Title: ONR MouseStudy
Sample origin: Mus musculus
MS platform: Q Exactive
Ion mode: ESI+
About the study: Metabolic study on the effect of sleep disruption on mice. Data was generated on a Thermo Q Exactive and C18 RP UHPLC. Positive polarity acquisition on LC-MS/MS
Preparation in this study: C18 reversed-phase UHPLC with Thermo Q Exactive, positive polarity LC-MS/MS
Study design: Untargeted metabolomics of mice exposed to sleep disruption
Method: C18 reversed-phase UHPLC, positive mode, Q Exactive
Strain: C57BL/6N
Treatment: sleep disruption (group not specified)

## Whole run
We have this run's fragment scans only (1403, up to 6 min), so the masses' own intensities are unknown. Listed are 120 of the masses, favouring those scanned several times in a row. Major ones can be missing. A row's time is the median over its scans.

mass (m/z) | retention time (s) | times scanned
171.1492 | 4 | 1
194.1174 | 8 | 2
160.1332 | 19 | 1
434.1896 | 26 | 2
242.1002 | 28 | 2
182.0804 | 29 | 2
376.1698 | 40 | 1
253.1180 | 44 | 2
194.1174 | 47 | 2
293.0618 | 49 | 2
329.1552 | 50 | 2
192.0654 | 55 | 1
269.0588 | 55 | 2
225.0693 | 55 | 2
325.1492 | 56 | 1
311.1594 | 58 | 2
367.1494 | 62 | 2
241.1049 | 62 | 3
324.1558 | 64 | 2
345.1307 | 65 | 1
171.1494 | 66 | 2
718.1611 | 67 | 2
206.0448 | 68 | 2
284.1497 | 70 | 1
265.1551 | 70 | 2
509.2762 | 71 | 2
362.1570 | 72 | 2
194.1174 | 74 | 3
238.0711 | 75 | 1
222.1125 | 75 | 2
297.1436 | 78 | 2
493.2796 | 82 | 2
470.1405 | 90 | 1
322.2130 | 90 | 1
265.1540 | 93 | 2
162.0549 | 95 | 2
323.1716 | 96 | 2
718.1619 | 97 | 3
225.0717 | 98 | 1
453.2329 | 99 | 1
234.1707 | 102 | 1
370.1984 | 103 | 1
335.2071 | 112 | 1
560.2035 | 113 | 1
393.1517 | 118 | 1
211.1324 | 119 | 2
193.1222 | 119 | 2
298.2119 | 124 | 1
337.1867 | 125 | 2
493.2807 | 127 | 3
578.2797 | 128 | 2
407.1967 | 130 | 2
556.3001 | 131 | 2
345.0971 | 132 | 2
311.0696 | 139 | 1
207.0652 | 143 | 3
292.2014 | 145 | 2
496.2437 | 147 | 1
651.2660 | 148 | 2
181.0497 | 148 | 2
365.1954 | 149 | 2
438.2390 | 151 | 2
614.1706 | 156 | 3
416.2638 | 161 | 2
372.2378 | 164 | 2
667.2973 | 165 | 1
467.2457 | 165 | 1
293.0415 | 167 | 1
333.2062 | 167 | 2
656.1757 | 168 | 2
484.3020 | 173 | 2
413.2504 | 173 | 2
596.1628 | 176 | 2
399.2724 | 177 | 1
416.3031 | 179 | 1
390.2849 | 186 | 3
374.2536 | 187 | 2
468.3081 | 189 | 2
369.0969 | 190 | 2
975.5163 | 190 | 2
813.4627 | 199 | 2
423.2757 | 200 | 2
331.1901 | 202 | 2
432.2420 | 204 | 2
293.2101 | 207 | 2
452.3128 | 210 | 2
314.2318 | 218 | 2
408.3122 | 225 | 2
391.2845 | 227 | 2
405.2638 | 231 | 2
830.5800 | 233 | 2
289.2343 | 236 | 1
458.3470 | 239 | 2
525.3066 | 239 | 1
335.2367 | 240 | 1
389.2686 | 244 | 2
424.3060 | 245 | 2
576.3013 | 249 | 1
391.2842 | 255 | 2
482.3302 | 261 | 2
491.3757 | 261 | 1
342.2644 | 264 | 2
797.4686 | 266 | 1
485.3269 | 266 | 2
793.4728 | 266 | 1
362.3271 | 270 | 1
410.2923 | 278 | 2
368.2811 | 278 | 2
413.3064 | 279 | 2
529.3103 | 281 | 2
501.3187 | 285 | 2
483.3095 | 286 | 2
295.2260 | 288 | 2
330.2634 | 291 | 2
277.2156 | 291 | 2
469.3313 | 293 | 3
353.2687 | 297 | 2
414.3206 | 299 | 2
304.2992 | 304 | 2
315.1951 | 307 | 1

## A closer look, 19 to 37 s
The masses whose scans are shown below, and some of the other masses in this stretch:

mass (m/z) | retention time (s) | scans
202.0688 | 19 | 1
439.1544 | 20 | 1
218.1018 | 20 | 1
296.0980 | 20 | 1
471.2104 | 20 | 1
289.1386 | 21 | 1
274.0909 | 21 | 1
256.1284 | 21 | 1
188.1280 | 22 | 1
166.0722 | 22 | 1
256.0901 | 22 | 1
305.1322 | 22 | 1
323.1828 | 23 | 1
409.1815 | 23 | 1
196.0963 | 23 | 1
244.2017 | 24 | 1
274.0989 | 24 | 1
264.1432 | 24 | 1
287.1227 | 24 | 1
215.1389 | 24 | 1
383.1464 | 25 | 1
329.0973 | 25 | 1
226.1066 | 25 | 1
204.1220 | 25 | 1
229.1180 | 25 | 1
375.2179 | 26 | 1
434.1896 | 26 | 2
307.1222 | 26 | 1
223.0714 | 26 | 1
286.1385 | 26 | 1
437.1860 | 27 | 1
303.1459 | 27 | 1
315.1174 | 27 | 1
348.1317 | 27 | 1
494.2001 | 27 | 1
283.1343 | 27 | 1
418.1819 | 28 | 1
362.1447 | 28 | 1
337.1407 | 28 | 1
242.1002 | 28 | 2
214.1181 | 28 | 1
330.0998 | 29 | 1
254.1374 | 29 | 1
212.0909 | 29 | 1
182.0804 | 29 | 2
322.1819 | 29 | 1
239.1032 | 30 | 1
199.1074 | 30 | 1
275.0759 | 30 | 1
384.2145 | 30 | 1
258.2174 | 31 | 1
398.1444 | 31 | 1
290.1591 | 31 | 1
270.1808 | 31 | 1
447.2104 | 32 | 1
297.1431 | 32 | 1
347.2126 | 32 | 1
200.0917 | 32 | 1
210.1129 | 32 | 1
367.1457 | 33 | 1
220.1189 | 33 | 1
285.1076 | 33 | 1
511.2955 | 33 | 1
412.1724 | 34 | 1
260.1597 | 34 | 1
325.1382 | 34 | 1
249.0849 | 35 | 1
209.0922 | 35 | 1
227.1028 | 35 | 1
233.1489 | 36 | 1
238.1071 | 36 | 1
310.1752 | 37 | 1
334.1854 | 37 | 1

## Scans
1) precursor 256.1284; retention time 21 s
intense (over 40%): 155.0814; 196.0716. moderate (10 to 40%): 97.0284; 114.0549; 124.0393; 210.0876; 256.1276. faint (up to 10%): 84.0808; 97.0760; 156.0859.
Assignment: Ion formula C11H18N3O4+; adduct and structure open. Likely class: Carboxylic acids and derivatives. A better scan would help confirm this.
Peak formulas, by exact mass:
- 84.0808 C5H10N+
- 97.0284 C5H5O2+
- 97.0760 C5H9N2+
- 114.0549 C5H8NO2+
- 124.0393 C6H6NO2+
- 155.0814 C7H11N2O2+
- 196.0716 C8H10N3O3+ (loss of C3H8O)
- 210.0876 C9H12N3O3+ (loss of C2H6O)
- 256.1276 precursor

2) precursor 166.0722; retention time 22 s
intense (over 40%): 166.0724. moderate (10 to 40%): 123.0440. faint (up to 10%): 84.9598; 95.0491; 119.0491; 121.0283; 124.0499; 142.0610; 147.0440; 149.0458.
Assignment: Best ion formula, uncertain: C6H8N5O+.

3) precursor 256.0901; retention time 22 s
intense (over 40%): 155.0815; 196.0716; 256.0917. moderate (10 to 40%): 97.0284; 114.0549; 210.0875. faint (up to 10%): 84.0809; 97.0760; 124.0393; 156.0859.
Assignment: Best ion formula, uncertain: C10H14N3O5+.
Peak formulas, by exact mass:
- 84.0809 C5H10N+
- 97.0284 C5H5O2+
- 97.0760 C5H9N2+
- 114.0549 C5H8NO2+
- 124.0393 C6H6NO2+
- 155.0815 C7H11N2O2+
- 196.0716 C8H10N3O3+ (loss of C2H4O2)
- 210.0875 C9H12N3O3+ (loss of CH2O2)
- 256.0917 precursor

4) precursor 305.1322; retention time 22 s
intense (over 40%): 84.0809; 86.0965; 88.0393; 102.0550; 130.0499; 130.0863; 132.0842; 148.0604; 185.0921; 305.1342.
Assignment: Best ion formula, uncertain: C12H21N2O7+.
Peak formulas, by exact mass:
- 84.0809 C5H10N+
- 86.0965 C5H12N+
- 88.0393 C3H6NO2+
- 102.0550 C4H8NO2+
- 130.0499 C5H8NO3+
- 130.0863 C6H12NO2+
- 148.0604 C5H10NO4+
- 185.0921 C8H13N2O3+
- 305.1342 precursor

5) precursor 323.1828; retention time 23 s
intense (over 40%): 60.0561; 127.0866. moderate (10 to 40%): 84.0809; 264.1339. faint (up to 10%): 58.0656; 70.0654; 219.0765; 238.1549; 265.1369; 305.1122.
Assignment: Best ion formula, uncertain: C14H23N6O3+.
Peak formulas, by exact mass:
- 58.0656 C3H8N+
- 84.0809 C5H10N+
- 127.0866 C6H11N2O+
- 238.1549 C12H20N3O2+ (loss of C2H3N3O)
- 264.1339 C13H18N3O3+ (loss of CH5N3)

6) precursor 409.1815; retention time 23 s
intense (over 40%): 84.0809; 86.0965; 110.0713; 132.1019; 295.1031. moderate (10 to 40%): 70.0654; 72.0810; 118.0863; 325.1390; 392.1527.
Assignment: Likely formula C16H28N2O10 ([M+H]+, ion C16H29N2O10+). Likely class: Carboxylic acids and derivatives. A better scan would help confirm this.
Peak formulas, by exact mass:
- 70.0654 C4H8N+
- 72.0810 C4H10N+
- 84.0809 C5H10N+
- 86.0965 C5H12N+
- 118.0863 C5H12NO2+
- 132.1019 C6H14NO2+
- 295.1031 C11H19O9+
- 325.1390 C15H21N2O6+

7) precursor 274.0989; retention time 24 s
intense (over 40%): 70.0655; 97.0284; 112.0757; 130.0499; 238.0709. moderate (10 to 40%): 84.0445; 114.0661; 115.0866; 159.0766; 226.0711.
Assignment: Small ions: 159.0766 C6H11N2O3+, 130.0499 C5H8NO3+, 84.0445 C4H6NO+, 70.0655 C4H8N+. Possible markers: 84.0445 (glutamate or glutamine fragment), 70.0655 (proline immonium).

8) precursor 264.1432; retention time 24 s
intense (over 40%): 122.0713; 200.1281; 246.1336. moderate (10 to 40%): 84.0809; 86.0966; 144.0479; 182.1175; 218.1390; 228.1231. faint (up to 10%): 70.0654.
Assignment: Likely formula C11H21NO6 ([M+H]+, ion C11H22NO6+). Likely class: Carboxylic acids and derivatives.
Peak formulas, by exact mass:
- 70.0654 C4H8N+
- 84.0809 C5H10N+
- 86.0966 C5H12N+
- 182.1175 C10H16NO2+
- 200.1281 C10H18NO3+ (loss of CH2O2 + H2O)
- 218.1390 C10H20NO4+ (loss of CH2O2)
- 228.1231 C11H18NO4+ (loss of 2 H2O)
- 246.1336 C11H20NO5+ (loss of H2O)
Candidates for C11H21NO6 [M+H]+, with the chance of each:
- CC(C)CC(NCC(=O)C(O)C(O)CO)C(=O)O: 0.14
- not listed: 0.86

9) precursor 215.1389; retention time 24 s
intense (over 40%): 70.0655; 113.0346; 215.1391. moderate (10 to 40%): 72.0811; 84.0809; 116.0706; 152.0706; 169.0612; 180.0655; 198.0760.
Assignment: Tentatively H-Pro-Val-OH, CC(C)C(NC(=O)C1CCCN1)C(=O)O or a related isomer (C10H18N2O3, [M+H]+). Likely class: Carboxylic acids and derivatives.
Peak formulas, by exact mass:
- 70.0655 C4H8N+
- 72.0811 C4H10N+
- 84.0809 C5H10N+
- 113.0346 C4H5N2O2+
- 116.0706 C5H10NO2+ (loss of C5H9NO)
- 152.0706 C8H10NO2+
- 215.1391 precursor

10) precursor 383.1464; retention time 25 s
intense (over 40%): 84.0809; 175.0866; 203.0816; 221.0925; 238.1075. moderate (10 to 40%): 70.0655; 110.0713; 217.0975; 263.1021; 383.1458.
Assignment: Best ion formula, uncertain: C17H23N2O8+.
Peak formulas, by exact mass:
- 70.0655 C4H8N+
- 84.0809 C5H10N+
- 175.0866 C10H11N2O+
- 203.0816 C11H11N2O2+
- 217.0975 C12H13N2O2+
- 221.0925 C11H13N2O3+
- 238.1075 C12H16NO4+
- 263.1021 C13H15N2O4+
- 383.1458 precursor

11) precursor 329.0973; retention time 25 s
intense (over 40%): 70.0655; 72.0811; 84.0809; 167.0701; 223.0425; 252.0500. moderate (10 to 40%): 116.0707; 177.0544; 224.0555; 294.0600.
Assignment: Losses from the precursor: H2O + NH3 to 294.0600. Small ions: 116.0707 C5H10NO2+, 84.0809 C5H10N+, 72.0811 C4H10N+, 70.0655 C4H8N+. Possible markers: 84.0809 (lysine or pipecolate immonium), 70.0655 (proline immonium).

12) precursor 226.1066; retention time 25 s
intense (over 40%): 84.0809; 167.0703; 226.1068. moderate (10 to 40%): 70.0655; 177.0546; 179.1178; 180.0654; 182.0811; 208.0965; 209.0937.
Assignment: Likely formula C11H15NO4 ([M+H]+, ion C11H16NO4+). A better scan would help confirm this.
Peak formulas, by exact mass:
- 70.0655 C4H8N+
- 84.0809 C5H10N+
- 167.0703 C9H11O3+ (loss of C2H5NO)
- 177.0546 C10H9O3+
- 180.0654 C9H10NO3+ (loss of C2H6O)
- 182.0811 C9H12NO3+ (loss of C2H4O)
- 208.0965 C11H14NO3+ (loss of H2O)
- 226.1068 precursor

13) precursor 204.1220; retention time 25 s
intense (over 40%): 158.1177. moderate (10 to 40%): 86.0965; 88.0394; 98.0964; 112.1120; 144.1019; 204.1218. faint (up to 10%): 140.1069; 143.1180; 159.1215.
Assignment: Best ion formula, uncertain: C9H18NO4+. Likely class: Carboxylic acids and derivatives. A better scan would help confirm this.
Peak formulas, by exact mass:
- 86.0965 C5H12N+
- 88.0394 C3H6NO2+
- 98.0964 C6H12N+
- 112.1120 C7H14N+ (loss of C2H4O4)
- 140.1069 C8H14NO+ (loss of CH2O2 + H2O)
- 144.1019 C7H14NO2+ (loss of C2H4O2)
- 158.1177 C8H16NO2+ (loss of CH2O2)
- 204.1218 precursor

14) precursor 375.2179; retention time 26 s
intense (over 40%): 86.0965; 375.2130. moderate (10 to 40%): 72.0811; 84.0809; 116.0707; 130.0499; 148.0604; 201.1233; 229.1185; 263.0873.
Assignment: Small ions: 130.0499 C5H8NO3+, 116.0707 C5H10NO2+, 86.0965 C5H12N+, 84.0809 C5H10N+, 72.0811 C4H10N+. Possible markers: 86.0965 (leucine or isoleucine immonium), 84.0809 (lysine or pipecolate immonium).

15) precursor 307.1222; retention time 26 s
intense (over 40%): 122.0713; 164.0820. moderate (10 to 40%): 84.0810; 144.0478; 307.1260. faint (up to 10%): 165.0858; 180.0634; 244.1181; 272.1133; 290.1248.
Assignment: Likely formula C14H19N4O2S ([M]+, ion C14H19N4O2S+).
Peak formulas, by exact mass:
- 84.0810 C5H10N+
- 122.0713 C6H8N3+
- 144.0478 C6H10NOS+
- 164.0820 C8H10N3O+
- 307.1260 precursor
Candidates for C14H19N4O2S [M]+, with the chance of each:
- CC(=O)Nc1nc(C)ncc1C[n+]1csc(CCO)c1C (in silico): 0.16
- CC(=O)OCCc1sc[n+](Cc2cnc(C)nc2N)c1C: 0.08
- CC(=O)Nc1ccc(C[n+]2csc(CCO)c2C)c(N)n1: 0.05
- not listed: 0.71

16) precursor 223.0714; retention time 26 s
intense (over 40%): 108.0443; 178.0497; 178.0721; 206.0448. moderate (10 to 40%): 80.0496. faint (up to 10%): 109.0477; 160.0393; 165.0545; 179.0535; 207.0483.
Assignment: Likely formula C10H10N2O4 ([M+H]+, ion C10H11N2O4+).
Peak formulas, by exact mass:
- 80.0496 C5H6N+
- 108.0443 C6H6NO+
- 160.0393 C9H6NO2+ (loss of CH5NO2)
- 165.0545 C9H9O3+ (loss of CH2N2O)
- 178.0497 C9H8NO3+ (loss of CH3NO)
- 206.0448 C10H8NO4+ (loss of NH3)

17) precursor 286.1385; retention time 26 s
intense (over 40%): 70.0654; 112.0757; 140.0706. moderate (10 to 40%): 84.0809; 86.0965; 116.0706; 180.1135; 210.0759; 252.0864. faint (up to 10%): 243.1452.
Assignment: Tentatively Glycyl-prolyl-hydroxyproline, NCC(=O)N1CCCC1C(=O)N1CC(O)CC1C(=O)O or a related isomer (C12H19N3O5, [M+H]+). A better scan would help confirm this.
Peak formulas, by exact mass:
- 70.0654 C4H8N+
- 84.0809 C5H10N+
- 86.0965 C5H12N+
- 112.0757 C6H10NO+
- 116.0706 C5H10NO2+
- 140.0706 C7H10NO2+
- 180.1135 C9H14N3O+
- 210.0759 C10H12NO4+ (loss of C2H8N2O)

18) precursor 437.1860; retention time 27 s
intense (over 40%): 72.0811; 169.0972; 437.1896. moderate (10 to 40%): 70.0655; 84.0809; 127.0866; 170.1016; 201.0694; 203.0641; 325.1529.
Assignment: Small ions: 84.0809 C5H10N+, 72.0811 C4H10N+, 70.0655 C4H8N+. Possible markers: 84.0809 (lysine or pipecolate immonium), 70.0655 (proline immonium).

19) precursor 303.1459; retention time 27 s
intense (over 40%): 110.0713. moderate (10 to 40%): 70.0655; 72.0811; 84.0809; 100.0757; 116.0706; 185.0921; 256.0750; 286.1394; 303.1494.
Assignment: Best ion formula, uncertain: C15H19N4O3+. A better scan would help confirm this.
Peak formulas, by exact mass:
- 70.0655 C4H8N+
- 72.0811 C4H10N+
- 84.0809 C5H10N+
- 100.0757 C5H10NO+
- 110.0713 C5H8N3+
- 116.0706 C5H10NO2+
- 185.0921 C8H13N2O3+

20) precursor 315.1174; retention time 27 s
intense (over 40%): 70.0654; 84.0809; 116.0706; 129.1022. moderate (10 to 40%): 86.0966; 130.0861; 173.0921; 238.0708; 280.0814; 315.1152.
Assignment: Best ion formula, uncertain: C11H20N2NaO7+. Another ion of the same compound would help confirm this.
Peak formulas, by exact mass:
- 70.0654 C4H8N+
- 84.0809 C5H10N+
- 86.0966 C5H12N+
- 116.0706 C5H10NO2+
- 129.1022 C6H13N2O+
- 130.0861 C6H12NO2+
- 173.0921 C7H13N2O3+
- 238.0708 C11H12NO5+
- 315.1152 precursor

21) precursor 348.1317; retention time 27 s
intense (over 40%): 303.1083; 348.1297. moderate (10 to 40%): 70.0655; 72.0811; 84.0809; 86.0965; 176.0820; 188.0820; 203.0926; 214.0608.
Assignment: Small ions: 86.0965 C5H12N+, 84.0809 C5H10N+, 72.0811 C4H10N+, 70.0655 C4H8N+. Possible markers: 86.0965 (leucine or isoleucine immonium), 84.0809 (lysine or pipecolate immonium), 70.0655 (proline immonium).

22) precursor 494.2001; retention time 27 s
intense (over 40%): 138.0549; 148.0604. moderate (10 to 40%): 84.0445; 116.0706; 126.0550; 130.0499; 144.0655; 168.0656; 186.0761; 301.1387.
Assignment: Tentatively CC(=O)NC1C(O)OC(CO)C(O)C1OC(C)C(=O)NC(C)C(=O)NC(CCC(=O)O)C(=O)O or a related isomer (C19H31N3O12, [M+H]+).
Peak formulas, by exact mass:
- 84.0445 C4H6NO+
- 116.0706 C5H10NO2+
- 126.0550 C6H8NO2+
- 130.0499 C5H8NO3+
- 138.0549 C7H8NO2+
- 144.0655 C6H10NO3+
- 148.0604 C5H10NO4+
- 168.0656 C8H10NO3+
- 186.0761 C8H12NO4+
- 301.1387 C13H21N2O6+

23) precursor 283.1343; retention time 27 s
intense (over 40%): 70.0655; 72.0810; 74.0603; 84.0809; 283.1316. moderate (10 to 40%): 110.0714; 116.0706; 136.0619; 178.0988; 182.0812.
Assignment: Small ions: 84.0809 C5H10N+, 74.0603 C3H8NO+, 72.0810 C4H10N+, 70.0655 C4H8N+. Possible markers: 84.0809 (lysine or pipecolate immonium), 70.0655 (proline immonium).

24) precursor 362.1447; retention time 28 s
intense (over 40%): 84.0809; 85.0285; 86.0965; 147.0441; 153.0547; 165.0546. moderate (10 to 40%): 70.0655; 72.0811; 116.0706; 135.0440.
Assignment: Best ion formula, uncertain: C15H24NO9+.
Peak formulas, by exact mass:
- 85.0285 C4H5O2+
- 135.0440 C8H7O2+
- 147.0441 C9H7O2+
- 153.0547 C8H9O3+
- 165.0546 C9H9O3+

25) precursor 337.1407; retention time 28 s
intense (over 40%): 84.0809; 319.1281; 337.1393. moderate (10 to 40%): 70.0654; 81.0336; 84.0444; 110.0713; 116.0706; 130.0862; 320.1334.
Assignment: Best ion formula, uncertain: C16H21N2O6+. A better scan would help confirm this.
Peak formulas, by exact mass:
- 70.0654 C4H8N+
- 81.0336 C5H5O+
- 84.0444 C4H6NO+
- 84.0809 C5H10N+
- 116.0706 C5H10NO2+
- 130.0862 C6H12NO2+
- 319.1281 C16H19N2O5+ (loss of H2O)
- 337.1393 precursor

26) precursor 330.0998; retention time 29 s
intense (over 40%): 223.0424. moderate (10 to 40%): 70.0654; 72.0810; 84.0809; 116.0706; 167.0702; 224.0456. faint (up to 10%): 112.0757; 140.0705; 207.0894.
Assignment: Comes out with scan 17, and the two masses fit one molecule, C12H19N3O5, as [M+H]+ there and [M+2Na-H]+ here. From this scan alone: Small ions: 116.0706 C5H10NO2+, 84.0809 C5H10N+, 72.0810 C4H10N+, 70.0654 C4H8N+.

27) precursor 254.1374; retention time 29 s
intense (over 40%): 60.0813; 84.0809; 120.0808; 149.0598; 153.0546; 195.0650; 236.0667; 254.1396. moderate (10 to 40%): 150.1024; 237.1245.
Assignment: Best ion formula, uncertain: C13H20NO4+. This spectrum alone may not be enough to confirm it.
Peak formulas, by exact mass:
- 60.0813 C3H10N+
- 84.0809 C5H10N+
- 120.0808 C8H10N+
- 149.0598 C9H9O2+
- 153.0546 C8H9O3+
- 195.0650 C10H11O4+ (loss of C3H9N)
- 254.1396 precursor

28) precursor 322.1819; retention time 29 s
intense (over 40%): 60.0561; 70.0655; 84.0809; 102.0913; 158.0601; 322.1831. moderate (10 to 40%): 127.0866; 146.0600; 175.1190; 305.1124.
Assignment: Small ions: 84.0809 C5H10N+, 70.0655 C4H8N+. Possible markers: 84.0809 (lysine or pipecolate immonium), 70.0655 (proline immonium).

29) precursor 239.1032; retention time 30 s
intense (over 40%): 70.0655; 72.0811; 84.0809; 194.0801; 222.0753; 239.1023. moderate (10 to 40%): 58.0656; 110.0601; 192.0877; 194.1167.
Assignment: Likely formula C11H14N2O4 ([M+H]+, ion C11H15N2O4+).
Peak formulas, by exact mass:
- 58.0656 C3H8N+
- 70.0655 C4H8N+
- 72.0811 C4H10N+
- 84.0809 C5H10N+
- 110.0601 C6H8NO+
- 194.0801 C10H12NO3+ (loss of CH3NO)
- 222.0753 C11H12NO4+ (loss of NH3)
- 239.1023 precursor

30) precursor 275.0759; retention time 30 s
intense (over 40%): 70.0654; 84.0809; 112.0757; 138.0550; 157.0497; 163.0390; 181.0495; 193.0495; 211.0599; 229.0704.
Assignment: Likely formula C10H12N4O4 ([M+Na]+, ion C10H12N4NaO4+). A better scan would help confirm this.
Peak formulas, by exact mass:
- 70.0654 C4H8N+
- 84.0809 C5H10N+
- 112.0757 C6H10NO+
- 138.0550 C7H8NO2+
- 157.0497 C7H9O4+
- 211.0599 C9H8N4NaO+ (loss of CH2O2 + H2O)
- 229.0704 C9H10N4NaO2+ (loss of CH2O2)
Candidates for C10H12N4O4 [M+Na]+, with the chance of each:
- Deoxyinosine, O=c1[nH]cnc2c1ncn2C1CC(O)C(CO)O1: 0.23
- not listed: 0.77

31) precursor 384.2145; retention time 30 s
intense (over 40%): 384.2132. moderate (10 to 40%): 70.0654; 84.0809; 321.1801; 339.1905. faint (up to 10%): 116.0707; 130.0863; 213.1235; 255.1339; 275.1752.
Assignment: Best ion formula, uncertain: C18H30N3O6+.
Peak formulas, by exact mass:
- 70.0654 C4H8N+
- 84.0809 C5H10N+
- 116.0707 C5H10NO2+
- 130.0863 C6H12NO2+
- 213.1235 C10H17N2O3+
- 255.1339 C12H19N2O4+
- 275.1752 C16H23N2O2+
- 321.1801 C17H25N2O4+ (loss of CH5NO2)
- 339.1905 C17H27N2O5+ (loss of CH3NO)
- 384.2132 precursor

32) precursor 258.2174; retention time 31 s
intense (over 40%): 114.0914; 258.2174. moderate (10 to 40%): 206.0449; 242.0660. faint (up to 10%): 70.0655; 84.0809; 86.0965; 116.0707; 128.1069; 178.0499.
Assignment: Likely formula C13H27N3O2 ([M+H]+, ion C13H28N3O2+).
Peak formulas, by exact mass:
- 70.0655 C4H8N+
- 84.0809 C5H10N+
- 86.0965 C5H12N+
- 114.0914 C6H12NO+
- 116.0707 C5H10NO2+
- 128.1069 C7H14NO+
- 258.2174 precursor
Candidates for C13H27N3O2 [M+H]+, with the chance of each:
- N-[4-[3-(propanoylamino)propylamino]butyl]propanamide, CCC(=O)NCCCCNCCCNC(=O)CC: 0.25
- CCCC(=O)NCCCNCCCCNC(C)=O (in silico): 0.03
- not listed: 0.72

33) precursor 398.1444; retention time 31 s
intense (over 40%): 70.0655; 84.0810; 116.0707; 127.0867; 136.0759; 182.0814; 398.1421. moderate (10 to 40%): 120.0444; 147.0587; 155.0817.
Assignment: Small ions: 116.0707 C5H10NO2+, 84.0810 C5H10N+, 70.0655 C4H8N+. Possible markers: 84.0810 (lysine or pipecolate immonium), 70.0655 (proline immonium).

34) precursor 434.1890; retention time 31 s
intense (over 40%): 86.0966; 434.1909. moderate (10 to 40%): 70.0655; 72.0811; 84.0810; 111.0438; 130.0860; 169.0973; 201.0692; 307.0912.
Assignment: Likely formula C17H31N5O4S2 ([M+H]+, ion C17H32N5O4S2+). A better scan would help confirm this.
Peak formulas, by exact mass:
- 70.0655 C4H8N+
- 72.0811 C4H10N+
- 84.0810 C5H10N+
- 86.0966 C5H12N+
- 111.0438 C6H7O2+
- 130.0860 C6H12NO2+
- 169.0973 C8H13N2O2+
- 434.1909 precursor

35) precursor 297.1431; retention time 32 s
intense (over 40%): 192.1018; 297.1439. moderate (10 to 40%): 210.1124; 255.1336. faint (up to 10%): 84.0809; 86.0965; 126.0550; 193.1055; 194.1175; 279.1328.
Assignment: Likely formula C14H20N2O5 ([M+H]+, ion C14H21N2O5+). Likely class: Carboxylic acids and derivatives.
Peak formulas, by exact mass:
- 84.0809 C5H10N+
- 86.0965 C5H12N+
- 126.0550 C6H8NO2+
- 192.1018 C11H14NO2+
- 194.1175 C11H16NO2+
- 210.1124 C11H16NO3+ (loss of C3H5NO2)
- 255.1336 C12H19N2O4+ (loss of C2H2O)
- 279.1328 C14H19N2O4+ (loss of H2O)
- 297.1439 precursor
Candidates for C14H20N2O5 [M+H]+, with the chance of each:
- CC(=O)NC(CCCCn1cc(O)c(=O)cc1C)C(=O)O (in silico): 0.10
- CC(=O)NC(CCCCn1ccc(=O)c(O)c1C)C(=O)O (in silico): 0.05
- CC(=O)NC(CCCCNCC(=O)c1ccco1)C(=O)O (in silico): 0.03
- not listed: 0.82

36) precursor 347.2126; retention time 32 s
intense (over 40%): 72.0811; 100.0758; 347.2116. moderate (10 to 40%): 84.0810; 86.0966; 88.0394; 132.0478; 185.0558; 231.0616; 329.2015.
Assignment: Losses from the precursor: H2O to 329.2015. Small ions: 88.0394 C3H6NO2+, 86.0966 C5H12N+, 84.0810 C5H10N+, 72.0811 C4H10N+. Possible markers: 86.0966 (leucine or isoleucine immonium), 84.0810 (lysine or pipecolate immonium). Formula candidates: C15H31N4O3S+, score 0.23.

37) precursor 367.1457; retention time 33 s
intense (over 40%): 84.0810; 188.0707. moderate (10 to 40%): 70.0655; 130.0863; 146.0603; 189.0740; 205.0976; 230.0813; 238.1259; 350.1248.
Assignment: Small ions: 84.0810 C5H10N+, 70.0655 C4H8N+. Possible markers: 84.0810 (lysine or pipecolate immonium), 70.0655 (proline immonium).

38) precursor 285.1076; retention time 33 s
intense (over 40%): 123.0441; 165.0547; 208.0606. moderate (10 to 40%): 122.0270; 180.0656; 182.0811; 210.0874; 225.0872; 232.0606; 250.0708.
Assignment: Best ion formula, uncertain: C12H17N2O6+.
Peak formulas, by exact mass:
- 123.0441 C7H7O2+
- 165.0547 C9H9O3+
- 180.0656 C9H10NO3+
- 182.0811 C9H12NO3+
- 208.0606 C10H10NO4+ (loss of C2H7NO2)
- 225.0872 C10H13N2O4+ (loss of C2H4O2)
- 232.0606 C12H10NO4+ (loss of 2 H2O + NH3)
- 250.0708 C12H12NO5+ (loss of H2O + NH3)

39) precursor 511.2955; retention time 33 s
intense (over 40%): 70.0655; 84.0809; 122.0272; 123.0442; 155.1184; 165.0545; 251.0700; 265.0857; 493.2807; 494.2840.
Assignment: Small ions: 155.1184 C8H15N2O+, 84.0809 C5H10N+, 70.0655 C4H8N+. Possible markers: 84.0809 (lysine or pipecolate immonium), 70.0655 (proline immonium).

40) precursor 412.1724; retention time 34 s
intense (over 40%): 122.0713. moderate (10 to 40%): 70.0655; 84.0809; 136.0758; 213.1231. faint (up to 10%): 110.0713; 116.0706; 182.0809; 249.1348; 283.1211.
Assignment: Small ions: 116.0706 C5H10NO2+, 84.0809 C5H10N+, 70.0655 C4H8N+. Possible markers: 70.0655 (proline immonium). Formula candidates: C18H26N3O8+, score 0.10.

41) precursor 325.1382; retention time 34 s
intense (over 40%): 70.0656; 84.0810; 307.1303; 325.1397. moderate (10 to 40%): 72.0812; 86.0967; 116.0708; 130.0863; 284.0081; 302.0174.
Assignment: Likely formula C15H20N2O6 ([M+H]+, ion C15H21N2O6+). A better scan would help confirm this.
Peak formulas, by exact mass:
- 70.0656 C4H8N+
- 72.0812 C4H10N+
- 84.0810 C5H10N+
- 86.0967 C5H12N+
- 116.0708 C5H10NO2+
- 130.0863 C6H12NO2+
- 307.1303 C15H19N2O5+ (loss of H2O)
- 325.1397 precursor

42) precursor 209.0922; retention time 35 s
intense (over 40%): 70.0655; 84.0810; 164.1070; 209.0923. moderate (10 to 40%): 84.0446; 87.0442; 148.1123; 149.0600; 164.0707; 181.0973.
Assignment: Ion formula C10H13N2O3+; adduct and structure open. A better scan would help confirm this.
Peak formulas, by exact mass:
- 70.0655 C4H8N+
- 84.0446 C4H6NO+
- 84.0810 C5H10N+
- 87.0442 C4H7O2+
- 149.0600 C9H9O2+ (loss of CH4N2O)
- 164.0707 C9H10NO2+ (loss of CH3NO)
- 181.0973 C9H13N2O2+ (loss of CO)
- 209.0923 precursor

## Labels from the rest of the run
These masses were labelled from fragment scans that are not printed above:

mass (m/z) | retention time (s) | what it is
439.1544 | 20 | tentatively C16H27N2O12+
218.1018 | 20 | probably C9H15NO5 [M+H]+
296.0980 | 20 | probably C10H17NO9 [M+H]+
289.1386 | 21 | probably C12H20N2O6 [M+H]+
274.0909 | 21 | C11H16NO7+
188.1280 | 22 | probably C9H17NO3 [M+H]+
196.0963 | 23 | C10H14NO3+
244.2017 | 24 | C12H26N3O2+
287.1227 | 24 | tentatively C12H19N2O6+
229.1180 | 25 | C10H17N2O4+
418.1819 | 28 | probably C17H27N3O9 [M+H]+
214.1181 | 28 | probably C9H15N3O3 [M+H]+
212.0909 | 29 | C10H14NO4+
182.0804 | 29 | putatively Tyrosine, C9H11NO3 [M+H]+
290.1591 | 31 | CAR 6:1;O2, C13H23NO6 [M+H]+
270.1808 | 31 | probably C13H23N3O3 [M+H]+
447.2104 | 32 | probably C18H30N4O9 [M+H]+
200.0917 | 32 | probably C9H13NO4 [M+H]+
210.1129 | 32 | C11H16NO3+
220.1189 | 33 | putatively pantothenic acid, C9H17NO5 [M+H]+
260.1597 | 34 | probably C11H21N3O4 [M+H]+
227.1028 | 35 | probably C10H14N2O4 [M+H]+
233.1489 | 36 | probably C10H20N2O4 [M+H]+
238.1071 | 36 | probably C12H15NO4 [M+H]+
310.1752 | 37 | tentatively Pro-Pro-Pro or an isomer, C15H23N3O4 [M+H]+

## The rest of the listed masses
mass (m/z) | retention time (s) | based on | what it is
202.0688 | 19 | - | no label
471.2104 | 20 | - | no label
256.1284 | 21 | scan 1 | probably C11H18N3O4+
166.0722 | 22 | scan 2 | tentatively C6H8N5O+
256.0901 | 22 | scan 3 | tentatively C10H14N3O5+
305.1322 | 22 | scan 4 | tentatively C12H21N2O7+
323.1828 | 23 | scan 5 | tentatively C14H23N6O3+
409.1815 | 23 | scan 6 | probably C16H28N2O10 [M+H]+
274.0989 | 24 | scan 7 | no label
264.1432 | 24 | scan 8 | probably C11H21NO6 [M+H]+
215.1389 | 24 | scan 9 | tentatively H-Pro-Val-OH or an isomer, C10H18N2O3 [M+H]+
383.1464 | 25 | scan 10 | tentatively C17H23N2O8+
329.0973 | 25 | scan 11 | no label
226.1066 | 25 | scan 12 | probably C11H15NO4 [M+H]+
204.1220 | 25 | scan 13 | tentatively C9H18NO4+
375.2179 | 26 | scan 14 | no label
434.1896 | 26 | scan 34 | probably C17H31N5O4S2 [M+H]+
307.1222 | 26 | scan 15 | probably C14H19N4O2S [M]+
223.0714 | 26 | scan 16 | probably C10H10N2O4 [M+H]+
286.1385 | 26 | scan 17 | tentatively Glycyl-prolyl-hydroxyproline or an isomer, C12H19N3O5 [M+H]+
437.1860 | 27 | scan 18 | no label
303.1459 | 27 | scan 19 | tentatively C15H19N4O3+
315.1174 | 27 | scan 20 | tentatively C11H20N2NaO7+
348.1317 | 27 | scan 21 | no label
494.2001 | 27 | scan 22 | tentatively CC(=O)NC1C(O)OC(CO)C(O)C1OC(C)C(=O)NC(C)C(=O)NC(CCC(=O)O)C(=O)O or an isomer, C19H31N3O12 [M+H]+
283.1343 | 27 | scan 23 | no label
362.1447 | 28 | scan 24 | tentatively C15H24NO9+
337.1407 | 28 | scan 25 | tentatively C16H21N2O6+
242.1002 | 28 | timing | probably [M+Na]+ of the molecule that gives 220.1189 (putatively pantothenic acid)
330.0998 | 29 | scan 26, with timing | probably [M+2Na-H]+ of the molecule that gives 286.1385 (tentatively Glycyl-prolyl-hydroxyproline or an isomer)
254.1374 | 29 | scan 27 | tentatively C13H20NO4+
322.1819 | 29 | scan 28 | no label
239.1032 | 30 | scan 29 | probably C11H14N2O4 [M+H]+
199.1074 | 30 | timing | probably [M+NH4]+ of the molecule that gives 182.0804 (putatively Tyrosine)
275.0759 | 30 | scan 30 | probably C10H12N4O4 [M+Na]+
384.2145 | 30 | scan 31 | tentatively C18H30N3O6+
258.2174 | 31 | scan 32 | probably C13H27N3O2 [M+H]+
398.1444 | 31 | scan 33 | no label
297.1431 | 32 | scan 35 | probably C14H20N2O5 [M+H]+
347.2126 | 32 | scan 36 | no label
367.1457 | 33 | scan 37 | no label
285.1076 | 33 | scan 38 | tentatively C12H17N2O6+
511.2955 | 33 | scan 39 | no label
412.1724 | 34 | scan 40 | no label
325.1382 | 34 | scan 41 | probably C15H20N2O6 [M+H]+
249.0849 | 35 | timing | probably [M+Na]+ of the molecule that gives 227.1028 (C10H14N2O4)
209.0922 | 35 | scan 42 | probably C10H13N2O3+
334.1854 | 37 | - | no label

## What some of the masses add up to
- At 26 s, 2 masses probably come from one molecule, tentatively Glycyl-prolyl-hydroxyproline or an isomer (C12H19N3O5): 286.1385 [M+H]+ and 330.0998 [M+2Na-H]+.
- At 29 s, 2 masses probably come from one molecule, putatively Tyrosine (C9H11NO3): 182.0804 [M+H]+ and 199.1074 [M+NH4]+.
- At 33 s, 2 masses probably come from one molecule, putatively pantothenic acid (C9H17NO5): 220.1189 [M+H]+ and 242.1002 [M+Na]+.
- At 35 s, 2 masses probably come from one molecule, C10H14N2O4: 227.1028 [M+H]+ and 249.0849 [M+Na]+.